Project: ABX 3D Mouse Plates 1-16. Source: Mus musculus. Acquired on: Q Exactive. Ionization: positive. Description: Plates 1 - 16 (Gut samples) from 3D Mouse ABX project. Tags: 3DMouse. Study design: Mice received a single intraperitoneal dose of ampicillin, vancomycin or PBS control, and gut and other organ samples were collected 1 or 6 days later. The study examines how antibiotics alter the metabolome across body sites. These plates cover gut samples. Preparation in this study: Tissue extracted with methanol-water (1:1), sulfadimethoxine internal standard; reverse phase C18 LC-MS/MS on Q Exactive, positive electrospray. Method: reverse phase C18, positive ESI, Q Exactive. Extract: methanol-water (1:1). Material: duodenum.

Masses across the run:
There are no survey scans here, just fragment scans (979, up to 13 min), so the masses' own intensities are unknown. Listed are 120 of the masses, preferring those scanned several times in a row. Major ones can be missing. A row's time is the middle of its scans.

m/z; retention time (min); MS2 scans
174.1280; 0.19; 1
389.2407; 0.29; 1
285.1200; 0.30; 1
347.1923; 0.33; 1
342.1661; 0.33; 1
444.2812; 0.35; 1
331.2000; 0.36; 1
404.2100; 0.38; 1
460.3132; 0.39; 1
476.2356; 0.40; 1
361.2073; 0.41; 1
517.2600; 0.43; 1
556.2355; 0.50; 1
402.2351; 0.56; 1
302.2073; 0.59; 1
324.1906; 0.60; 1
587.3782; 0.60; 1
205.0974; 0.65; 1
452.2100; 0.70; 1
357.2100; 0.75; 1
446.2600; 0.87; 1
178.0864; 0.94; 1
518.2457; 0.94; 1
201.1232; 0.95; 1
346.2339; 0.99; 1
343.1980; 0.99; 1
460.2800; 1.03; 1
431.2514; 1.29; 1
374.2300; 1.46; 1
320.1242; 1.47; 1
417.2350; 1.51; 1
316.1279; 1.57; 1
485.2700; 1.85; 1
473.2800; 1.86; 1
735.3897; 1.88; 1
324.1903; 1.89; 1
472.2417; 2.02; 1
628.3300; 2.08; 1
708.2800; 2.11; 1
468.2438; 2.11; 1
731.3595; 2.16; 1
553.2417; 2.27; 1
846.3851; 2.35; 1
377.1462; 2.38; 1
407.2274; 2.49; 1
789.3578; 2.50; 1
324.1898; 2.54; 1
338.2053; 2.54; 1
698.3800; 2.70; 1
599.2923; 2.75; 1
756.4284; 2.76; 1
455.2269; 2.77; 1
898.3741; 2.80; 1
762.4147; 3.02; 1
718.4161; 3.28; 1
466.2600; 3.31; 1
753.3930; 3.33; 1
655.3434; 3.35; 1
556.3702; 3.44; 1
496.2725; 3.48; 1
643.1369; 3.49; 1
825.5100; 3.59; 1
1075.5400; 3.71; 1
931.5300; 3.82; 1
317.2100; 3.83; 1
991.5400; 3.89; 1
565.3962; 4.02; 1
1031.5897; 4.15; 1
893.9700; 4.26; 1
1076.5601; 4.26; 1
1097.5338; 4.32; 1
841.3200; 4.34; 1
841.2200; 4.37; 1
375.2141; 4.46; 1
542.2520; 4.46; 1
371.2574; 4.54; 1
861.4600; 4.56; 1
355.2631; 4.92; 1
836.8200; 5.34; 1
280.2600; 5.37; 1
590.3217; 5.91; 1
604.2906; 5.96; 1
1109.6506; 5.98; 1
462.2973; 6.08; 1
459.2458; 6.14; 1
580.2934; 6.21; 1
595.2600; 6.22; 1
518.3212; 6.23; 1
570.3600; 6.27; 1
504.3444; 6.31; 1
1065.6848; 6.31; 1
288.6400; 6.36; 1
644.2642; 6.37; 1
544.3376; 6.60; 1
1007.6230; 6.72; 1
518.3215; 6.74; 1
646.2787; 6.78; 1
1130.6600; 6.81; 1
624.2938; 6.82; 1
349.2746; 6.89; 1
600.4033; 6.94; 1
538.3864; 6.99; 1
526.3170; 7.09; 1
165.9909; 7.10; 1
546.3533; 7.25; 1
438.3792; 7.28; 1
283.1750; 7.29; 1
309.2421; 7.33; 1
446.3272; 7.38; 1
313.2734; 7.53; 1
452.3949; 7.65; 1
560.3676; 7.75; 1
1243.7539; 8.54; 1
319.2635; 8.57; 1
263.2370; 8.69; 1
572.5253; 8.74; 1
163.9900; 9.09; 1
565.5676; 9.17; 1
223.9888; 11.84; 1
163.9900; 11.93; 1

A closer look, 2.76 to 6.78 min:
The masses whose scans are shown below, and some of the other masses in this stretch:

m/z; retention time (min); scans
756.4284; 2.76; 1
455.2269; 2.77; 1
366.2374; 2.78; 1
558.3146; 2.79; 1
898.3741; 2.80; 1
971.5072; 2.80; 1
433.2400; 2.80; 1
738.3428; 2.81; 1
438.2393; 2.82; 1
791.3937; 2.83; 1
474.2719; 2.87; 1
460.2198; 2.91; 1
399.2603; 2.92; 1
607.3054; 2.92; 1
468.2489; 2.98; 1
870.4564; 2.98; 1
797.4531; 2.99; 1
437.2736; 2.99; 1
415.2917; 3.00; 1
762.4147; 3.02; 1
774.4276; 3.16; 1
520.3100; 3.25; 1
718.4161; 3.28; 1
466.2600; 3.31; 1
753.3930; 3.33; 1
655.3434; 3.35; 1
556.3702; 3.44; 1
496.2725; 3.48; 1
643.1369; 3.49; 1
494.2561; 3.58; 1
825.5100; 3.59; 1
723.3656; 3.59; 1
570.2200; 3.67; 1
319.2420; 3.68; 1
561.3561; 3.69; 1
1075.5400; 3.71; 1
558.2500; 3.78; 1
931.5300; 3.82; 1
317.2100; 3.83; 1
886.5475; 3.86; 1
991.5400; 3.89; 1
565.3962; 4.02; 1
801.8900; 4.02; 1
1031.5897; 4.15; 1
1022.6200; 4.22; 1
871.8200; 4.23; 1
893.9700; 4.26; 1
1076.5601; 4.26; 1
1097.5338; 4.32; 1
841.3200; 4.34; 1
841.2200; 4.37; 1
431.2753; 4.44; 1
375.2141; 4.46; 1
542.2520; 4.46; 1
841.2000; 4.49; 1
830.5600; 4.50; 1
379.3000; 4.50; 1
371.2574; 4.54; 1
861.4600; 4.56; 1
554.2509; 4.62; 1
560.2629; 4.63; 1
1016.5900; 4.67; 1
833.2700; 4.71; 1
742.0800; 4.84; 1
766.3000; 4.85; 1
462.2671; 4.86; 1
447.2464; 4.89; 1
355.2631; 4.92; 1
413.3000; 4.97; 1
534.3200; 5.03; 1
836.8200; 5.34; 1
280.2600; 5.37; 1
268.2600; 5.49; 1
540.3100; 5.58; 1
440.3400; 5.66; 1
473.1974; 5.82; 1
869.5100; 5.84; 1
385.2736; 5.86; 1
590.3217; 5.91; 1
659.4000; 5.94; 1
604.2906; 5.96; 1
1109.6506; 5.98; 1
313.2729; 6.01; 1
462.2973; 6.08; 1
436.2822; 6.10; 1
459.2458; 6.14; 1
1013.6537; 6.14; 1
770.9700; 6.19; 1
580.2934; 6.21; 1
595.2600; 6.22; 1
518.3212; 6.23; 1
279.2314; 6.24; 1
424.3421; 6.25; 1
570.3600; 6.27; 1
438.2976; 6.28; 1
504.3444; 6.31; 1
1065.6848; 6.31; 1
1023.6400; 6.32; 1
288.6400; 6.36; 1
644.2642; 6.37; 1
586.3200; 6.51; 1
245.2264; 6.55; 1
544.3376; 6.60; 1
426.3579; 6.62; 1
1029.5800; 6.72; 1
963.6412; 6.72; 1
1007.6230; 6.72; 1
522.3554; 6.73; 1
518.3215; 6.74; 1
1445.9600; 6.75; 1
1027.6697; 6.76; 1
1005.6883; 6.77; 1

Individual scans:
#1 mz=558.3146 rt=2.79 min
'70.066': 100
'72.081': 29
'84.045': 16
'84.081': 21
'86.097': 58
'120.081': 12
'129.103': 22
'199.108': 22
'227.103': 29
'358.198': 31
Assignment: Likely formula C25H43N5O9 ([M+H]+, ion C25H44N5O9+). Estimated probability 0.80.
Assigned peaks: 70.066 C4H8N+; 72.081 C4H10N+; 84.045 C4H6NO+; 84.081 C5H10N+; 86.097 C5H12N+; 120.081 C8H10N+; 199.108 C9H15N2O3+; 227.103 C10H15N2O4+; 358.198 C16H28N3O6+

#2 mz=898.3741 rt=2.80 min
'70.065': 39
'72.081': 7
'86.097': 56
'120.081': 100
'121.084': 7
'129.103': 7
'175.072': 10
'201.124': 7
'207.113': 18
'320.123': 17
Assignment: Low-mass fragments fit 120.081 C8H10N+, 86.097 C5H12N+, 72.081 C4H10N+, 70.065 C4H8N+. Commonly read as 120.081 (phenylalanine immonium), 86.097 (leucine or isoleucine immonium), 70.065 (proline immonium), though other structures fit. Formula: undetermined. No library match.

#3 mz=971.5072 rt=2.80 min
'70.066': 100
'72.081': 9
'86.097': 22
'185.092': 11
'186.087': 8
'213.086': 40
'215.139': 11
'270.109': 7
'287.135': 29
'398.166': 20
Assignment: Low-mass fragments fit 86.097 C5H12N+, 72.081 C4H10N+, 70.066 C4H8N+. Commonly read as 86.097 (leucine or isoleucine immonium), 70.066 (proline immonium), though other structures fit. Formula: undetermined. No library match.

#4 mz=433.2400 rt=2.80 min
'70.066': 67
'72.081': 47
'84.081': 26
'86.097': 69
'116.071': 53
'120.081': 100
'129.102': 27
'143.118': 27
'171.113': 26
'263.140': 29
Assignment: Low-mass fragments fit 171.113 C8H15N2O2+, 143.118 C7H15N2O+, 120.081 C8H10N+, 116.071 C5H10NO2+, 86.097 C5H12N+, 84.081 C5H10N+, 72.081 C4H10N+, 70.066 C4H8N+. Commonly read as 120.081 (phenylalanine immonium), 86.097 (leucine or isoleucine immonium), 84.081 (lysine or pipecolate immonium), though other structures fit. Formula candidates: C17H33N6O7+, score 0.08. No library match.

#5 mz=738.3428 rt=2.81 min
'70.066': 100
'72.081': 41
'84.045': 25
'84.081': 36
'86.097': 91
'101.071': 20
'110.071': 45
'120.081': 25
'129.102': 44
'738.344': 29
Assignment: Best ion formula, uncertain: C34H49N7NaO10+. Another ion of the same compound would help confirm this. Estimated probability 0.74.
Assigned peaks: 70.066 C4H8N+; 72.081 C4H10N+; 84.045 C4H6NO+; 84.081 C5H10N+; 86.097 C5H12N+; 101.071 C4H9N2O+; 110.071 C5H8N3+; 120.081 C8H10N+; 738.344 C34H49N7NaO10+ precursor

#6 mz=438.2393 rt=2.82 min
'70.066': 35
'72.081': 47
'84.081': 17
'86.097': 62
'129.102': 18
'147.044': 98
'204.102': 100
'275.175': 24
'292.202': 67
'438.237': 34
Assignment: [M+H]+ of C25H31N3O4; best candidate, uncertain: Dicoumaroyl Spermidine, O=C(C=Cc1ccc(O)cc1)NCCCCNCCCNC(=O)C=Cc1ccc(O)cc1. Estimated probability 0.51.
Assigned peaks: 70.066 C4H8N+; 72.081 C4H10N+; 84.081 C5H10N+; 86.097 C5H12N+; 147.044 C9H7O2+; 204.102 C12H14NO2+; 275.175 C16H23N2O2+; 292.202 C16H26N3O2+; 438.237 C25H32N3O4+ precursor
Possible structures for C25H31N3O4 [M+H]+ (probability): 0.51 Dicoumaroyl Spermidine, O=C(C=Cc1ccc(O)cc1)NCCCCNCCCNC(=O)C=Cc1ccc(O)cc1; 0.09 O=C1CC(c2ccc(O)cc2)NCCCN(C(=O)C=Cc2ccc(O)cc2)CCCCN1; 0.03 O=C1CC(c2ccc(O)cc2)NCCCCN(C(=O)C=Cc2ccc(O)cc2)CCCN1 (in silico); 0.37 not listed

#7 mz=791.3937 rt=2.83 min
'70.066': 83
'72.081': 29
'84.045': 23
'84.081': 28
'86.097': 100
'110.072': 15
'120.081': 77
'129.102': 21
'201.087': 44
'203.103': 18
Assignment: Likely formula C36H54N8O12 ([M+H]+, ion C36H55N8O12+). A better scan would help confirm this. Estimated probability 0.74.
Assigned peaks: 70.066 C4H8N+; 72.081 C4H10N+; 84.045 C4H6NO+; 84.081 C5H10N+; 86.097 C5H12N+; 110.072 C5H8N3+; 120.081 C8H10N+; 201.087 C8H13N2O4+; 203.103 C8H15N2O4+

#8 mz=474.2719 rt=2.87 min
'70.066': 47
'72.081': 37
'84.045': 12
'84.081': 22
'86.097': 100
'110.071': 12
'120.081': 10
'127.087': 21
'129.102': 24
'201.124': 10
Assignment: Ion formula C24H36N5O5+; adduct and structure open. Another ion of the same compound would help confirm this. Estimated probability 0.93.
Assigned peaks: 70.066 C4H8N+; 72.081 C4H10N+; 84.045 C4H6NO+; 84.081 C5H10N+; 86.097 C5H12N+; 110.071 C5H8N3+; 120.081 C8H10N+; 127.087 C6H11N2O+; 201.124 C9H17N2O3+

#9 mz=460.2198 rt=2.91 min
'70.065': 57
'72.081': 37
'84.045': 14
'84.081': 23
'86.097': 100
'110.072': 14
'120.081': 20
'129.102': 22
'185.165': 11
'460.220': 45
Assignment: Likely formula C25H31N3O4 ([M+Na]+, ion C25H31N3NaO4+). Estimated probability 0.74.
Assigned peaks: 70.065 C4H8N+; 72.081 C4H10N+; 84.045 C4H6NO+; 84.081 C5H10N+; 86.097 C5H12N+; 110.072 C5H8N3+; 120.081 C8H10N+; 185.165 C10H21N2O+; 460.220 C25H31N3NaO4+ precursor
Possible structures for C25H31N3O4 [M+Na]+ (probability): 0.14 Dicoumaroyl Spermidine, O=C(C=Cc1ccc(O)cc1)NCCCCNCCCNC(=O)C=Cc1ccc(O)cc1; 0.13 O=C1CC(c2ccc(O)cc2)NCCCN(C(=O)C=Cc2ccc(O)cc2)CCCCN1; 0.08 Lunarine, O=C1CCC23C=CC(=O)NCCCCNCCCNC(=O)C=Cc4ccc(c2c4)OC3C1; 0.65 not listed

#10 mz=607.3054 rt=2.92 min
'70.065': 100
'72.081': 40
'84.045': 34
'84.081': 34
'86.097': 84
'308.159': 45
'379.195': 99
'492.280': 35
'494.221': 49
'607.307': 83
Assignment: Likely formula C26H44N6O9 ([M+Na]+, ion C26H44N6NaO9+). Estimated probability 0.84. Class: Polypeptides. Another ion of the same compound would help confirm this.
Assigned peaks: 70.065 C4H8N+; 72.081 C4H10N+; 84.045 C4H6NO+; 84.081 C5H10N+; 86.097 C5H12N+; 308.159 C13H23N3NaO4+; 492.280 C22H39N5NaO6+; 494.221 C20H33N5NaO8+; 607.307 C26H44N6NaO9+ precursor

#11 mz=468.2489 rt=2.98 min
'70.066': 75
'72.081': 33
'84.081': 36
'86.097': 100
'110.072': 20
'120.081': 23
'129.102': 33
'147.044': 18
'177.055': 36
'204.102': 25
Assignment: [M+H]+ of C26H33N3O5; a weak lead is COc1cc(C=CC(=O)N(CCCCN)CCCNC(=O)C=Cc2ccc(O)cc2)ccc1O or something close to it. Estimated probability 0.52. Class: Cinnamic acids and derivatives.
Assigned peaks: 70.066 C4H8N+; 72.081 C4H10N+; 84.081 C5H10N+; 86.097 C5H12N+; 110.072 C5H8N3+; 120.081 C8H10N+; 147.044 C9H7O2+; 177.055 C10H9O3+; 204.102 C12H14NO2+
Possible structures for C26H33N3O5 [M+H]+ (probability): 0.08 COc1cc(C=CC(=O)N(CCCCN)CCCNC(=O)C=Cc2ccc(O)cc2)ccc1O; 0.07 COc1cc(C=CC(=O)NCCCCNCCCNC(=O)C=Cc2ccc(O)cc2)ccc1O; 0.06 COc1cc(C=CC(=O)NCCCN(CCCCN)C(=O)C=Cc2ccc(O)cc2)ccc1O; 0.06 COc1cc(C=CC(=O)NCCCNCCCCNC(=O)C=Cc2ccc(O)cc2)ccc1O; 0.73 not listed

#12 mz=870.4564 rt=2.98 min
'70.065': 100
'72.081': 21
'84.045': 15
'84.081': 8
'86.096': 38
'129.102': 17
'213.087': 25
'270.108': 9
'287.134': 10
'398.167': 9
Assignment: Best ion formula, uncertain: C38H64N9O14+. Estimated probability 0.74.
Assigned peaks: 70.065 C4H8N+; 72.081 C4H10N+; 84.045 C4H6NO+; 84.081 C5H10N+; 86.096 C5H12N+; 213.087 C9H13N2O4+

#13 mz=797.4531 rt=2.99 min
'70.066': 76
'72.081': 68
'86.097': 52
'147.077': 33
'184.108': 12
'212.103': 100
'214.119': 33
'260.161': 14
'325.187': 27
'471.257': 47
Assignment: Likely formula C35H60N10O11 ([M+H]+, ion C35H61N10O11+). Estimated probability 0.77. Class: Polypeptides.
Assigned peaks: 70.066 C4H8N+; 72.081 C4H10N+; 86.097 C5H12N+; 147.077 C5H11N2O3+; 184.108 C8H14N3O2+; 212.103 C9H14N3O3+; 214.119 C9H16N3O3+; 260.161 C11H22N3O4+

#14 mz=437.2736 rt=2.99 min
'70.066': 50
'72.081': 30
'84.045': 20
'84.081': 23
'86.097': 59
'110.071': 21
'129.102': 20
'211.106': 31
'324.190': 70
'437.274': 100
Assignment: Likely formula C20H38N4O5 ([M+Na]+, ion C20H38N4NaO5+). A better scan would help confirm this. Estimated probability 0.75.
Assigned peaks: 70.066 C4H8N+; 72.081 C4H10N+; 84.045 C4H6NO+; 84.081 C5H10N+; 86.097 C5H12N+; 110.071 C5H8N3+; 211.106 C8H16N2NaO3+; 324.190 C14H27N3NaO4+; 437.274 C20H38N4NaO5+ precursor

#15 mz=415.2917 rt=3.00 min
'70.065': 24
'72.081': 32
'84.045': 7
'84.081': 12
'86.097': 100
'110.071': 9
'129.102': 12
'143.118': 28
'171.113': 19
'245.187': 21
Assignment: Comes out with scan 14, and together they fit one molecule, C20H38N4O5, as [M+Na]+ there and [M+H]+ here. [M+H]+ of C20H38N4O5; a weak lead is CC(C)CC(NC(=O)C(CC(C)C)NC(=O)C(NC(=O)C(C)N)C(C)C)C(=O)O or something close to it. Estimated probability 0.51. Class: Polypeptides.
Assigned peaks: 70.065 C4H8N+; 72.081 C4H10N+; 84.045 C4H6NO+; 84.081 C5H10N+; 86.097 C5H12N+; 110.071 C5H8N3+; 143.118 C7H15N2O+; 171.113 C8H15N2O2+; 245.187 C12H25N2O3+

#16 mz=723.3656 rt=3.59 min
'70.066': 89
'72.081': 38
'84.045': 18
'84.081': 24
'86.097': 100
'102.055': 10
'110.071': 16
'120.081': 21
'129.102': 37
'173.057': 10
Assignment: Best ion formula, uncertain: C35H52N6NaO9+. Another ion of the same compound would help confirm this. Estimated probability 0.62.
Assigned peaks: 70.066 C4H8N+; 72.081 C4H10N+; 84.045 C4H6NO+; 84.081 C5H10N+; 86.097 C5H12N+; 102.055 C4H8NO2+; 110.071 C5H8N3+; 120.081 C8H10N+

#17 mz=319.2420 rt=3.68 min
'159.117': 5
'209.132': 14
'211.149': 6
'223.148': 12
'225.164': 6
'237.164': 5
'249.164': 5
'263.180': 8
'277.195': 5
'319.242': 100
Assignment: Best ion formula, uncertain: C24H31+. This spectrum alone may not be enough to confirm it. Estimated probability 0.61.
Assigned peaks: 159.117 C12H15+; 209.132 C16H17+; 211.149 C16H19+; 223.148 C17H19+ (C7H12 lost); 225.164 C17H21+ (C7H10 lost); 237.164 C18H21+ (C6H10 lost); 249.164 C19H21+ (C5H10 lost); 263.180 C20H23+ (C4H8 lost); 277.195 C21H25+ (C3H6 lost); 319.242 C24H31+ precursor

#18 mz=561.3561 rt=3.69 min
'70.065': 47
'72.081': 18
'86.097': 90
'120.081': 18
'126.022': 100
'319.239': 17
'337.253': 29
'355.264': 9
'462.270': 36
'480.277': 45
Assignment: Best ion formula, uncertain: C28H53N2O7S+. Estimated probability 0.68. Class: Steroids and steroid derivatives.
Assigned peaks: 70.065 C4H8N+; 72.081 C4H10N+; 86.097 C5H12N+; 120.081 C8H10N+; 126.022 C2H8NO3S+; 319.239 C19H31N2O2+; 337.253 C16H37N2O3S+; 480.277 C26H42NO5S+
Possible structures for C28H49NO7S [M+NH4]+ (probability): 0.10 CCC1C(O)C2C3CCC(C(C)CCC(=O)NCCS(=O)(=O)O)C3(C)CC(O)C2C2(C)CCC(O)CC12; 0.06 COC1(OC)CCC2(C)C(CC(O)C3C2CCC2(C)C(C(C)CCC(=O)NCCS(=O)(=O)O)CCC32)C1 (in silico); 0.84 not listed

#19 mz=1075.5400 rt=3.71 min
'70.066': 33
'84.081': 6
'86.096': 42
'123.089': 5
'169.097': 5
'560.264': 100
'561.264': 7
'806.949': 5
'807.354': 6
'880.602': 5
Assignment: Low-mass fragments fit 86.096 C5H12N+, 84.081 C5H10N+, 70.066 C4H8N+. Commonly read as 86.096 (leucine or isoleucine immonium), 70.066 (proline immonium), though other structures fit. Formula: undetermined. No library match.

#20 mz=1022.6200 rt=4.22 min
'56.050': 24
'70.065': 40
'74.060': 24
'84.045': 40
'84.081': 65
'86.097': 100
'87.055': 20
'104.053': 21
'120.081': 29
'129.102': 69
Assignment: Low-mass fragments fit 120.081 C8H10N+, 87.055 C3H7N2O+, 86.097 C5H12N+, 84.081 C5H10N+, 84.045 C4H6NO+, 74.060 C3H8NO+, 70.065 C4H8N+, 56.050 C3H6N+. Commonly read as 120.081 (phenylalanine immonium), 86.097 (leucine or isoleucine immonium), 84.081 (lysine or pipecolate immonium), though other structures fit. Formula: undetermined. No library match.

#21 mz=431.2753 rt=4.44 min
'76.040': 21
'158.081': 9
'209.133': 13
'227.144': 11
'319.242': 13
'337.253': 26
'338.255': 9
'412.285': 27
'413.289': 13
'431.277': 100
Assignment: Best ion formula, uncertain: C24H40NaO5+. Estimated probability 0.75.
Assigned peaks: 209.133 C16H17+; 227.144 C16H19O+; 337.253 C24H33O+; 431.277 C24H40NaO5+ precursor

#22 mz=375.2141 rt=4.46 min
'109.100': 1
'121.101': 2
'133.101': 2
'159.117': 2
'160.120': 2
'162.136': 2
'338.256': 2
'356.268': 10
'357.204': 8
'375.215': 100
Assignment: Best ion formula, uncertain: C20H32NaO5+.

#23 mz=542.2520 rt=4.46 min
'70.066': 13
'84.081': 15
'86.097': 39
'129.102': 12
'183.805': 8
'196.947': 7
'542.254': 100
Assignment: Low-mass fragments fit 86.097 C5H12N+, 84.081 C5H10N+. Commonly read as 86.097 (leucine or isoleucine immonium), 84.081 (lysine or pipecolate immonium), though other structures fit. Formula: undetermined. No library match.

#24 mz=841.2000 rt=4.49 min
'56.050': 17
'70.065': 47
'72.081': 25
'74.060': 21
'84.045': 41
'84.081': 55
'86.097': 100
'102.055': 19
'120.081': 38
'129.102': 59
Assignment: Low-mass fragments fit 120.081 C8H10N+, 102.055 C4H8NO2+, 86.097 C5H12N+, 84.081 C5H10N+, 84.045 C4H6NO+, 74.060 C3H8NO+, 72.081 C4H10N+, 70.065 C4H8N+, 56.050 C3H6N+. Commonly read as 120.081 (phenylalanine immonium), 86.097 (leucine or isoleucine immonium), 84.081 (lysine or pipecolate immonium), though other structures fit. Formula: undetermined. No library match.

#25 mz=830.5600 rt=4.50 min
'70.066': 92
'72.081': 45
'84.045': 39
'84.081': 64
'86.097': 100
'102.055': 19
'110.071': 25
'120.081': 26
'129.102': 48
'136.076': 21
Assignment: Low-mass fragments fit 136.076 C8H10NO+, 120.081 C8H10N+, 110.071 C5H8N3+, 102.055 C4H8NO2+, 86.097 C5H12N+, 84.081 C5H10N+, 84.045 C4H6NO+, 72.081 C4H10N+, 70.066 C4H8N+. Commonly read as 136.076 (tyrosine immonium), 120.081 (phenylalanine immonium), 110.071 (histidine immonium), though other structures fit. Formula: undetermined. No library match.

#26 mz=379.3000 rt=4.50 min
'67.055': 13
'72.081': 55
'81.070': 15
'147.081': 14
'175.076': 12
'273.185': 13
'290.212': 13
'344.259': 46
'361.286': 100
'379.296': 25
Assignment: Low-mass fragments fit 81.070 C6H9+, 72.081 C4H10N+, 67.055 C5H7+. Formula: undetermined. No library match.

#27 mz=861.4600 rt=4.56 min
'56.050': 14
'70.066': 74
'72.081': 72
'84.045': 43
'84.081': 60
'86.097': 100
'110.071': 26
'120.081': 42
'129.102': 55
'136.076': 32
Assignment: Low-mass fragments fit 136.076 C8H10NO+, 120.081 C8H10N+, 110.071 C5H8N3+, 86.097 C5H12N+, 84.081 C5H10N+, 84.045 C4H6NO+, 72.081 C4H10N+, 70.066 C4H8N+, 56.050 C3H6N+. Commonly read as 136.076 (tyrosine immonium), 120.081 (phenylalanine immonium), 110.071 (histidine immonium), though other structures fit. Formula: undetermined. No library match.

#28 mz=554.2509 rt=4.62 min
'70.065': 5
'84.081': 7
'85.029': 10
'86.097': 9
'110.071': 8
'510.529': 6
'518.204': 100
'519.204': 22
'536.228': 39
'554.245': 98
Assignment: Low-mass fragments fit 110.071 C5H8N3+, 86.097 C5H12N+, 85.029 C4H5O2+, 84.081 C5H10N+, 70.065 C4H8N+. Formula: undetermined. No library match.

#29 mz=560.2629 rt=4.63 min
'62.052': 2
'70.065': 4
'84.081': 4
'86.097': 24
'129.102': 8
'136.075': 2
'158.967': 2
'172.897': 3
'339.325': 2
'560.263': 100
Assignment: Low-mass fragments fit 86.097 C5H12N+, 84.081 C5H10N+, 70.065 C4H8N+. Commonly read as 86.097 (leucine or isoleucine immonium), 84.081 (lysine or pipecolate immonium), 70.065 (proline immonium), though other structures fit. Formula: undetermined. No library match.

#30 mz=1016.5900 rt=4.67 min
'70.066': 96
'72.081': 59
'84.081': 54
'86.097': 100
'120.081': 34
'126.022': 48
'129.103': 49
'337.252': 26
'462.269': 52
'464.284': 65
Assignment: Low-mass fragments fit 120.081 C8H10N+, 86.097 C5H12N+, 84.081 C5H10N+, 72.081 C4H10N+, 70.066 C4H8N+. Commonly read as 120.081 (phenylalanine immonium), 86.097 (leucine or isoleucine immonium), 84.081 (lysine or pipecolate immonium), though other structures fit. Formula: undetermined. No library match.

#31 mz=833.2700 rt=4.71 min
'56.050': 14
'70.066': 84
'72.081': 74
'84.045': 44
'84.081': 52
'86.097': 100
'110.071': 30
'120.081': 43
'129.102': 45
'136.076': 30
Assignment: Low-mass fragments fit 136.076 C8H10NO+, 120.081 C8H10N+, 110.071 C5H8N3+, 86.097 C5H12N+, 84.081 C5H10N+, 84.045 C4H6NO+, 72.081 C4H10N+, 70.066 C4H8N+, 56.050 C3H6N+. Commonly read as 136.076 (tyrosine immonium), 120.081 (phenylalanine immonium), 110.071 (histidine immonium), though other structures fit. Formula: undetermined. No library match.

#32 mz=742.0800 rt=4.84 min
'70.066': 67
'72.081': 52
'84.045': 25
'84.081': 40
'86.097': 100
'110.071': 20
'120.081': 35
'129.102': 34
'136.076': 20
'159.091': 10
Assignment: Low-mass fragments fit 159.091 C10H11N2+, 136.076 C8H10NO+, 120.081 C8H10N+, 110.071 C5H8N3+, 86.097 C5H12N+, 84.081 C5H10N+, 84.045 C4H6NO+, 72.081 C4H10N+, 70.066 C4H8N+. Commonly read as 136.076 (tyrosine immonium), 120.081 (phenylalanine immonium), 110.071 (histidine immonium), though other structures fit. Formula: undetermined. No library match.

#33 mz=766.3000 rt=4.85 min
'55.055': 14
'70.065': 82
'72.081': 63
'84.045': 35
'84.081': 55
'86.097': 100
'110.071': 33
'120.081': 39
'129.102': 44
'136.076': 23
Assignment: Low-mass fragments fit 136.076 C8H10NO+, 120.081 C8H10N+, 110.071 C5H8N3+, 86.097 C5H12N+, 84.081 C5H10N+, 84.045 C4H6NO+, 72.081 C4H10N+, 70.065 C4H8N+, 55.055 C4H7+. Commonly read as 136.076 (tyrosine immonium), 120.081 (phenylalanine immonium), 110.071 (histidine immonium), though other structures fit. Formula: undetermined. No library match.

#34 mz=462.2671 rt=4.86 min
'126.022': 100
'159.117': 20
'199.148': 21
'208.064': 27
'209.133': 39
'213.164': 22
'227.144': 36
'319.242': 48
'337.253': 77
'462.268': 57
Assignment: Best ion formula, uncertain: C26H40NO4S+. Estimated probability 0.64.
Assigned peaks: 126.022 C2H8NO3S+; 159.117 C12H15+; 199.148 C15H19+; 208.064 C7H14NO4S+; 209.133 C16H17+; 213.164 C16H21+; 227.144 C16H19O+; 319.242 C24H31+; 337.253 C24H33O+; 462.268 C26H40NO4S+ precursor

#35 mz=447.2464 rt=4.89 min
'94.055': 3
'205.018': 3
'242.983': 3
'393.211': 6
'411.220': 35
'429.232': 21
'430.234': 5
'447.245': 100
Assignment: Best ion formula, uncertain: C28H32FN2O2+. A better scan would help confirm this. Estimated probability 0.61.
Assigned peaks: 411.220 C28H29NO2+•; 447.245 C28H32FN2O2+ precursor

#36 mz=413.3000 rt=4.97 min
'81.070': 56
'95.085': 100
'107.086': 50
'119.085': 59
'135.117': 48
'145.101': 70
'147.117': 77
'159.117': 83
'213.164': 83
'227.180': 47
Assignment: Low-mass fragments fit 159.117 C12H15+, 147.117 C11H15+, 145.101 C11H13+, 135.117 C10H15+, 119.085 C9H11+, 107.086 C8H11+, 95.085 C7H11+, 81.070 C6H9+. Formula candidates: C22H41N2O5+, score 0.18. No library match.

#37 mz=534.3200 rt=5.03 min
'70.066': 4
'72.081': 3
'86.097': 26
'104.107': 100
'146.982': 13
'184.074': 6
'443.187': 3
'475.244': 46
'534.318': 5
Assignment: Tentatively the lipid LPC 16:0;O (C24H50NO8P, [M+Na]+). Estimated probability 0.97.
Assigned peaks: 86.097 C5H12N+; 104.107 C5H14NO+; 146.982 C2H5NaO4P+; 475.244 C21H41NaO8P+ (C3H9N lost); 534.318 C24H50NNaO8P+ precursor

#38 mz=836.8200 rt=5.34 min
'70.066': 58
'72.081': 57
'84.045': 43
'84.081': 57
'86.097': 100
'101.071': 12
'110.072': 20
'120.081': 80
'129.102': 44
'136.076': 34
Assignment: Low-mass fragments fit 136.076 C8H10NO+, 120.081 C8H10N+, 110.072 C5H8N3+, 101.071 C4H9N2O+, 86.097 C5H12N+, 84.081 C5H10N+, 84.045 C4H6NO+, 72.081 C4H10N+, 70.066 C4H8N+. Commonly read as 136.076 (tyrosine immonium), 120.081 (phenylalanine immonium), 110.072 (histidine immonium), though other structures fit. Formula: undetermined. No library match.

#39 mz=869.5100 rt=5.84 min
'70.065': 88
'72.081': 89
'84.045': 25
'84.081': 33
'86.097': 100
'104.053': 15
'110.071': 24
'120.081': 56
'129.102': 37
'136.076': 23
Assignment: Low-mass fragments fit 136.076 C8H10NO+, 120.081 C8H10N+, 110.071 C5H8N3+, 86.097 C5H12N+, 84.081 C5H10N+, 84.045 C4H6NO+, 72.081 C4H10N+, 70.065 C4H8N+. Commonly read as 136.076 (tyrosine immonium), 120.081 (phenylalanine immonium), 110.071 (histidine immonium), though other structures fit. Formula: undetermined. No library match.

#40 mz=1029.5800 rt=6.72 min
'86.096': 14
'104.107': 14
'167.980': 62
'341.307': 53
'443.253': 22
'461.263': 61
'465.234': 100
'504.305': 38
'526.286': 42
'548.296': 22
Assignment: Low-mass fragments fit 104.107 C5H14NO+, 86.096 C5H12N+. Formula: undetermined. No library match.

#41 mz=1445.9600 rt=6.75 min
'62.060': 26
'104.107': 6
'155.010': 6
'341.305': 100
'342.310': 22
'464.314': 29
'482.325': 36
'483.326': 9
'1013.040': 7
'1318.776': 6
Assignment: Low-mass fragments fit 104.107 C5H14NO+, 62.060 C2H8NO+. Formula: undetermined. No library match.

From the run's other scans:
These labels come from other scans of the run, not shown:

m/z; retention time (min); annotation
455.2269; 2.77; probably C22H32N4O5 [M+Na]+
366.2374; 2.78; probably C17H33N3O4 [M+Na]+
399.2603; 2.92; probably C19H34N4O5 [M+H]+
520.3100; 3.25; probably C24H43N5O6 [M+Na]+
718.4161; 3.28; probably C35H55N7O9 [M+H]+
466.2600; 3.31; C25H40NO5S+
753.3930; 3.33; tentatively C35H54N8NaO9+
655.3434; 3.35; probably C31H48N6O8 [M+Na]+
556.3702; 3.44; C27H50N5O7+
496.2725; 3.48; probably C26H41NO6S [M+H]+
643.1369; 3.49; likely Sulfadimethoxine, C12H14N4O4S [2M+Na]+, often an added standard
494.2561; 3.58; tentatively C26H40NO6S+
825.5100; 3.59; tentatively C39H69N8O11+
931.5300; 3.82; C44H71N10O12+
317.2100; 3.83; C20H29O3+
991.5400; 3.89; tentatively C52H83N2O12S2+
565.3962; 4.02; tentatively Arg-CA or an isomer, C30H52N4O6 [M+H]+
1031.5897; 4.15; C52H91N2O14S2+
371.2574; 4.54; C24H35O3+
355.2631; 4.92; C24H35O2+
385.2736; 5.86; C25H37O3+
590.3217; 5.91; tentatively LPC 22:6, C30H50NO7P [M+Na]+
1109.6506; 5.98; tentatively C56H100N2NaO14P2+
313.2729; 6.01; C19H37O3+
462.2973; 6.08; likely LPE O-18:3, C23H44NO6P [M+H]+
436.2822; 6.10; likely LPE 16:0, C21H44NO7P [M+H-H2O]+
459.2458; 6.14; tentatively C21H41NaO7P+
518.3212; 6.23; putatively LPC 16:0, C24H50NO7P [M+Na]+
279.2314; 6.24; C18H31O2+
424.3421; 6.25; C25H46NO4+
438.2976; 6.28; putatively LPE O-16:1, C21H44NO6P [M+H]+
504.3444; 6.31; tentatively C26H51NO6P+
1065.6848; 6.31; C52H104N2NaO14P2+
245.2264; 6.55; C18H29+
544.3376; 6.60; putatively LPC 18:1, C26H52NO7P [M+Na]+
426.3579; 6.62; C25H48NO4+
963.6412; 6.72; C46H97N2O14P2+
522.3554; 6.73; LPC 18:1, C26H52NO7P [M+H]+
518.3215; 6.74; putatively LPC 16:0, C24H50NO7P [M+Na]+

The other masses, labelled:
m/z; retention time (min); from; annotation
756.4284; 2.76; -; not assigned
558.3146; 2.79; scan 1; probably C25H43N5O9 [M+H]+
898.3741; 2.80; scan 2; not assigned
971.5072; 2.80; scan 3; not assigned
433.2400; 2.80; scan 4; not assigned
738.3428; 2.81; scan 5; tentatively C34H49N7NaO10+
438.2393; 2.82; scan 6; tentatively Dicoumaroyl Spermidine, C25H31N3O4 [M+H]+
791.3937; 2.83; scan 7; probably C36H54N8O12 [M+H]+
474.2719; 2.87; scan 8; probably C24H36N5O5+
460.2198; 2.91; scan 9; probably C25H31N3O4 [M+Na]+
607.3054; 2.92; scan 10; probably C26H44N6O9 [M+Na]+
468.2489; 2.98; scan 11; tentatively COc1cc(C=CC(=O)N(CCCCN)CCCNC(=O)C=Cc2ccc(O)cc2)ccc1O or an isomer, C26H33N3O5 [M+H]+
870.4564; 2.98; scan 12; tentatively C38H64N9O14+
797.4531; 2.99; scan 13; probably C35H60N10O11 [M+H]+
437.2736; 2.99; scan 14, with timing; probably [M+Na]+ of the molecule that gives 415.2917 (C20H38N4O5)
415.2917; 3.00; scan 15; tentatively CC(C)CC(NC(=O)C(CC(C)C)NC(=O)C(NC(=O)C(C)N)C(C)C)C(=O)O or an isomer, C20H38N4O5 [M+H]+
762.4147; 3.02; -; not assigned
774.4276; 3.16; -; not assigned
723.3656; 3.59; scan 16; tentatively C35H52N6NaO9+
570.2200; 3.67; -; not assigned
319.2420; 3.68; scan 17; tentatively C24H31+
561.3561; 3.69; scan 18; tentatively C28H53N2O7S+
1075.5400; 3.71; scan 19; not assigned
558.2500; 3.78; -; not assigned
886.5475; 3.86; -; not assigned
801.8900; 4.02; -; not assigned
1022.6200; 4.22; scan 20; not assigned
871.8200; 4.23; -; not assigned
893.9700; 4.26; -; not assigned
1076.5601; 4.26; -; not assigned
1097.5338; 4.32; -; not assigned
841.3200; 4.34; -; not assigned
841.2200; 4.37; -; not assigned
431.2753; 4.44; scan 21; tentatively C24H40NaO5+
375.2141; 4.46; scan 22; tentatively C20H32NaO5+
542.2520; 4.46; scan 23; not assigned
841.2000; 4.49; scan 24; not assigned
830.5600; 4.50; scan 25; not assigned
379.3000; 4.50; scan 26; not assigned
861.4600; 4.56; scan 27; not assigned
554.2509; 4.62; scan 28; not assigned
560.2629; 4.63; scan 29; not assigned
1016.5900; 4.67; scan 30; not assigned
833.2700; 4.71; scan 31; not assigned
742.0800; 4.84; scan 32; not assigned
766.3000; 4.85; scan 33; not assigned
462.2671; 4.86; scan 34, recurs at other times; tentatively C26H40NO4S+ (perhaps background, or a peak's tail)
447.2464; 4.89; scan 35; tentatively C28H32FN2O2+
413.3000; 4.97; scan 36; not assigned
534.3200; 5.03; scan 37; tentatively LPC 16:0;O, C24H50NO8P [M+Na]+
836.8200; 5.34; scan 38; not assigned
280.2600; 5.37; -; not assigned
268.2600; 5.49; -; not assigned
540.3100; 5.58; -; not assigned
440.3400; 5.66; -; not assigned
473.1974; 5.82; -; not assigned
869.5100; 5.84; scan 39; not assigned
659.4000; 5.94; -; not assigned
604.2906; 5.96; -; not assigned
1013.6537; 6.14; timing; probably [2M+Na]+ of the molecule that gives 518.3212 (putatively LPC 16:0)
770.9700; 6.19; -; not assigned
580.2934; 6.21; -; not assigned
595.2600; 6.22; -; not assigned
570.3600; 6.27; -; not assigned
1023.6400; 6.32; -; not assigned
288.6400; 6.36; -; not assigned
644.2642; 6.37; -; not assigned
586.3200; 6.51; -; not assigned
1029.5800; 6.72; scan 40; not assigned
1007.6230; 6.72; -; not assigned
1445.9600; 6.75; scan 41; not assigned
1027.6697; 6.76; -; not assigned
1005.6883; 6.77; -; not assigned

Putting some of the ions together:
- At 3.00 min, 2 masses probably come from one molecule, tentatively CC(C)CC(NC(=O)C(CC(C)C)NC(=O)C(NC(=O)C(C)N)C(C)C)C(=O)O or an isomer (C20H38N4O5): 415.2917 [M+H]+ and 437.2736 [M+Na]+.
- At 6.23 min, 2 masses probably come from one molecule, putatively LPC 16:0 (C24H50NO7P): 518.3212 [M+Na]+ and 1013.6537 [2M+Na]+.